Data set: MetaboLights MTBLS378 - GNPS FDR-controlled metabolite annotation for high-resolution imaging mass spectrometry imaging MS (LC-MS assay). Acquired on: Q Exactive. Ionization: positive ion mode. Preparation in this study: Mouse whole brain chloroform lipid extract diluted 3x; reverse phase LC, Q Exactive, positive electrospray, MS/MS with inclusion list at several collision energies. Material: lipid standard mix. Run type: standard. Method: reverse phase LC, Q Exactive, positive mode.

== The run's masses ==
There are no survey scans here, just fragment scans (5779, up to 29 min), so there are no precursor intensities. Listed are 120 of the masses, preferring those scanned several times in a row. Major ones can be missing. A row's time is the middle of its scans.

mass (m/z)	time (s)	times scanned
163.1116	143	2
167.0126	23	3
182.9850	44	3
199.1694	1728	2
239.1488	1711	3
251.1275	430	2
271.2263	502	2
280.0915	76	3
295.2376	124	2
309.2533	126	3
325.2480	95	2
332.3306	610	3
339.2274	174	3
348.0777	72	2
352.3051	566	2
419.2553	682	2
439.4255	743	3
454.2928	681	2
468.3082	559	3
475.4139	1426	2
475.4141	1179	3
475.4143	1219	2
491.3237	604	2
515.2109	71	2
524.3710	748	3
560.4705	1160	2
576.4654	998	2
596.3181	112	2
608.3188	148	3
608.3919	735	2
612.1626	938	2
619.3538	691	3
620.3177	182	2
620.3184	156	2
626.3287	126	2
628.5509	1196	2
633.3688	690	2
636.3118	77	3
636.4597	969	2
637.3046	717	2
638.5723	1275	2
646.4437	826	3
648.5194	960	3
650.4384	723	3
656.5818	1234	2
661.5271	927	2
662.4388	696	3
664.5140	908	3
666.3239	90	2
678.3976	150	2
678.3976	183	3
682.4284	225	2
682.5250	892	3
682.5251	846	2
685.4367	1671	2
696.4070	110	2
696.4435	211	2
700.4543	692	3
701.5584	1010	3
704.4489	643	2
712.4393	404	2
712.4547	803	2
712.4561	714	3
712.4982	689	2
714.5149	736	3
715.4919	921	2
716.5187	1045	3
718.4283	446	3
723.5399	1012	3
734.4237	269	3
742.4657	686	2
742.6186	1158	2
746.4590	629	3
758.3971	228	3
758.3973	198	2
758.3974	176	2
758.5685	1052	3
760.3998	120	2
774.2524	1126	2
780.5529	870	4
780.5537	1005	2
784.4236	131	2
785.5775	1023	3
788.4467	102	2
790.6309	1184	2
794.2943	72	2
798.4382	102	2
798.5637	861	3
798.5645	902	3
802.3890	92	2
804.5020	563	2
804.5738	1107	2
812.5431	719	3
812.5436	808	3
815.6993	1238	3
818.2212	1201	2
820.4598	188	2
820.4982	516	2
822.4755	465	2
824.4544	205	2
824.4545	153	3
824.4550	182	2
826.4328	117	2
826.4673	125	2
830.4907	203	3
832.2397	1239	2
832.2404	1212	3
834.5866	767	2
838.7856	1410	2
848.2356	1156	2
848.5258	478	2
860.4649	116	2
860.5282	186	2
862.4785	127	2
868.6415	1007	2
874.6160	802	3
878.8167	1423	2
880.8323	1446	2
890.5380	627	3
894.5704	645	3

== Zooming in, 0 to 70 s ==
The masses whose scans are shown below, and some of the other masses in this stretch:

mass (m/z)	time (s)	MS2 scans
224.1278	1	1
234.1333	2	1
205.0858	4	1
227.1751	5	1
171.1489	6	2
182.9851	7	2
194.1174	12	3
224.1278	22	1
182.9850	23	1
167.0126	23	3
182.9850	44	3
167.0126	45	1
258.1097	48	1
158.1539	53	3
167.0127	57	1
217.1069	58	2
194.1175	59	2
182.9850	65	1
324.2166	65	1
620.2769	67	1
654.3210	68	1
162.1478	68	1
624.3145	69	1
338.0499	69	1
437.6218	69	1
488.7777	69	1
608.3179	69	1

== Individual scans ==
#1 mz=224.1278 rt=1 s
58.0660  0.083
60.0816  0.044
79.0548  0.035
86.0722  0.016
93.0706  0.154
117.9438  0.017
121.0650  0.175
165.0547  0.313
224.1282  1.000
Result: Assigned product ions: 165.0547 C9H9O3+, 121.0650 C8H9O+, 93.0706 C7H9+, 79.0548 C6H7+, 60.0816 C3H10N+, 58.0660 C3H8N+. Ion formula C12H18NO3+; adduct and structure open.

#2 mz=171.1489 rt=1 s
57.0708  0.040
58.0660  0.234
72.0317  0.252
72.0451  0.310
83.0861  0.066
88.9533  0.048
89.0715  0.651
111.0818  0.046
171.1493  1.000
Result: Fragment formulas: 89.0715 C3H9N2O+, 72.0451 C3H6NO+, 58.0660 C3H8N+. Likely formula C9H18N2O ([M+H]+, ion C9H19N2O+).
Possible structures for C9H18N2O [M+H]+ (probability): 3-Cyclohexyl-1,1-dimethylurea, CN(C)C(=O)NC1CCCCC1 (0.21); none of these (0.79)

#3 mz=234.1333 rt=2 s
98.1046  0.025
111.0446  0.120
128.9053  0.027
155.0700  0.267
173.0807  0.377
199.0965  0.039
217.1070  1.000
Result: Assigned ions: 217.1070 C10H17O5+, 173.0807 C8H13O4+, 155.0700 C8H11O3+. Ion formula C10H20NO5+; adduct and structure open.

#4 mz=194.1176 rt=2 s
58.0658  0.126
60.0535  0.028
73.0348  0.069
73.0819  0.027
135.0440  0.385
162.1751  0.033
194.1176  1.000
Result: Assigned product ions: 135.0440 C8H7O2+, 58.0658 C3H8N+. Likely formula C11H15NO2 ([M+H]+, ion C11H16NO2+).
Possible structures for C11H15NO2 [M+H]+ (probability): 1,3-Benzodioxolylbutanamine, CCC(N)Cc1ccc2c(c1)OCO2 (0.10); CNC(C)Cc1cccc(C(=O)O)c1 (in silico) (0.05); 3-[[ethyl(methyl)amino]methyl]benzoic acid, CCN(C)Cc1cccc(C(=O)O)c1 (0.03); none of these (0.82)

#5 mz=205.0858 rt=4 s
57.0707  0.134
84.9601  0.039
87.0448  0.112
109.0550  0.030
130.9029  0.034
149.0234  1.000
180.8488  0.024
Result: Fragment formulas: 149.0234 C8H5O3+, 87.0448 C4H7O2+, 57.0707 C4H9+. Ion formula C12H13O3+; adduct and structure open.

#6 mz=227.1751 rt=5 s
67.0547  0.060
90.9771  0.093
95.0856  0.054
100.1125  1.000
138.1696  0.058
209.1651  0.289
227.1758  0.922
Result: Assigned ions: 209.1651 C12H21N2O+, 100.1125 C6H14N+, 95.0856 C7H11+, 67.0547 C5H7+. Ion formula C12H23N2O2+; adduct and structure open.

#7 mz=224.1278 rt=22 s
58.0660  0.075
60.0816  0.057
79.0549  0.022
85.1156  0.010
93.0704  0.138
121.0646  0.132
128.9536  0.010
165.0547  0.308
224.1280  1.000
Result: Assigned product ions: 165.0547 C9H9O3+, 121.0646 C8H9O+, 93.0704 C7H9+, 58.0660 C3H8N+. Ion formula C12H18NO3+; adduct and structure open.

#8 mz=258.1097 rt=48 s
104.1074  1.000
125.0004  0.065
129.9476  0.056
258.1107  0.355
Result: Tentative composition C8H21NO6P+.

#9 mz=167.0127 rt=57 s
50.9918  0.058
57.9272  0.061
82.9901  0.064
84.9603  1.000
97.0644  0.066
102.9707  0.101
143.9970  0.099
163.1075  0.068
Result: Likely inorganic or metal-containing ion.

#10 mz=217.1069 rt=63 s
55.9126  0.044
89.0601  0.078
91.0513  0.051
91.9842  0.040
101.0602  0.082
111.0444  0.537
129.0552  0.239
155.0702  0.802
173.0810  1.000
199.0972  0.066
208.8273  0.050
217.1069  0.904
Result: [M+H]+ of C10H16O5; best candidate, uncertain: Lactone G (AA-DEG), O=C1CCCCC(=O)OCCOCCO1. This scan alone may not settle the call.
Possible structures for C10H16O5 [M+H]+ (probability): Lactone G (AA-DEG), O=C1CCCCC(=O)OCCOCCO1 (0.58); none of these (0.42)

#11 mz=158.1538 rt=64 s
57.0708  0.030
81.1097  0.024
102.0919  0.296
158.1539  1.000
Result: Assigned product ions: 102.0919 C5H12NO+, 57.0708 C4H9+. Likely formula C9H19NO ([M+H]+, ion C9H20NO+).
Possible structures for C9H19NO [M+H]+ (probability): N-tert-butyl-2,2-dimethylpropanamide, CC(C)(C)NC(=O)C(C)(C)C (0.23); 3-(tert-butylamino)pentan-2-one, CCC(NC(C)(C)C)C(C)=O (0.07); none of these (0.70)

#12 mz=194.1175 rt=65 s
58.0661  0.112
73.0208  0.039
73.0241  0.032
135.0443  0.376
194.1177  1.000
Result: Assigned product ions: 135.0443 C8H7O2+, 58.0661 C3H8N+. Likely formula C11H15NO2 ([M+H]+, ion C11H16NO2+).
Possible structures for C11H15NO2 [M+H]+ (probability): 1,3-Benzodioxolylbutanamine, CCC(N)Cc1ccc2c(c1)OCO2 (0.13); CNC(C)Cc1cccc(C(=O)O)c1 (in silico) (0.07); 3-[[ethyl(methyl)amino]methyl]benzoic acid, CCN(C)Cc1cccc(C(=O)O)c1 (0.05); none of these (0.75)

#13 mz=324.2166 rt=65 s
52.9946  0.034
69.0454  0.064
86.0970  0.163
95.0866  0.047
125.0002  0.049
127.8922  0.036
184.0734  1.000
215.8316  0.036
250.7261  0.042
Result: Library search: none. Tentative formulas, best first: C18H30NO4+, score 0.67. Top candidate: [M+H]+ of C18H29NO4. If C18H30NO4+: assigned product ions: 95.0866 C7H11+, 86.0970 C5H12N+.

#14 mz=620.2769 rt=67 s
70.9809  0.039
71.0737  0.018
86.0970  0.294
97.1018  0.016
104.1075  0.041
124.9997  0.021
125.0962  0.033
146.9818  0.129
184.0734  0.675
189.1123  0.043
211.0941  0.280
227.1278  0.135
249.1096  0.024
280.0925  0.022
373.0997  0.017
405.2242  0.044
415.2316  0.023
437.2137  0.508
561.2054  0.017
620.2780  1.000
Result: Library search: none. No formula scored well. Fragments with one fitting formula: 104.1075 C5H14NO+, 86.0970 C5H12N+.

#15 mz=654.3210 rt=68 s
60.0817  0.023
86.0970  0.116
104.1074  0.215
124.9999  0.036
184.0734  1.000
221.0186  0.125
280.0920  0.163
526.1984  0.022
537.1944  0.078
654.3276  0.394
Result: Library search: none. No formula scored well. Fragments with one fitting formula: 104.1074 C5H14NO+, 86.0970 C5H12N+.

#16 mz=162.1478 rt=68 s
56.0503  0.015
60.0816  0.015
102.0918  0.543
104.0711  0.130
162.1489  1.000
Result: Fragments: 104.0711 C4H10NO2+, 102.0918 C5H12NO+. Likely formula C8H19NO2 ([M+H]+, ion C8H20NO2+).

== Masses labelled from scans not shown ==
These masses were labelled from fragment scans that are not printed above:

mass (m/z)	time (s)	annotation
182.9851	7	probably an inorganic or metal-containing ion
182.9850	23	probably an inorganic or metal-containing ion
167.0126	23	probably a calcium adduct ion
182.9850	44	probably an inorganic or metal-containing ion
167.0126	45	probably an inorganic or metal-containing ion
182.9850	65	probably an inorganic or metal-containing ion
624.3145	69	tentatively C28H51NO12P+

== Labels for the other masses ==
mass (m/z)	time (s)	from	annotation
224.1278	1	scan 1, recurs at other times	C12H18NO3+ (perhaps background, or a peak's tail)
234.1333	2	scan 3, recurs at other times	C10H20NO5+ (perhaps background, or a peak's tail)
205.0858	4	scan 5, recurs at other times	C12H13O3+ (perhaps background, or a peak's tail)
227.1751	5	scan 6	C12H23N2O2+
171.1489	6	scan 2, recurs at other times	probably C9H18N2O [M+H]+ (perhaps background, or a peak's tail)
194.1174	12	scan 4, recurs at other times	probably C11H15NO2 [M+H]+ (perhaps background, or a peak's tail)
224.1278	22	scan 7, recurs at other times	C12H18NO3+ (perhaps background, or a peak's tail)
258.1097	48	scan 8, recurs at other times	tentatively C8H21NO6P+ (perhaps background, or a peak's tail)
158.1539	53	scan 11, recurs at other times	probably C9H19NO [M+H]+ (perhaps background, or a peak's tail)
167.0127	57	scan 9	probably an inorganic or metal-containing ion
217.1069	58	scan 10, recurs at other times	tentatively Lactone G (AA-DEG), C10H16O5 [M+H]+, usually a lab contaminant (perhaps background, or a peak's tail)
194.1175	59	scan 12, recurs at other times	probably C11H15NO2 [M+H]+ (perhaps background, or a peak's tail)
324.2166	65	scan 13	not assigned
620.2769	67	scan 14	not assigned
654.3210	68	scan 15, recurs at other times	not assigned (perhaps background, or a peak's tail)
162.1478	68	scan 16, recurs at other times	probably C8H19NO2 [M+H]+ (perhaps background, or a peak's tail)
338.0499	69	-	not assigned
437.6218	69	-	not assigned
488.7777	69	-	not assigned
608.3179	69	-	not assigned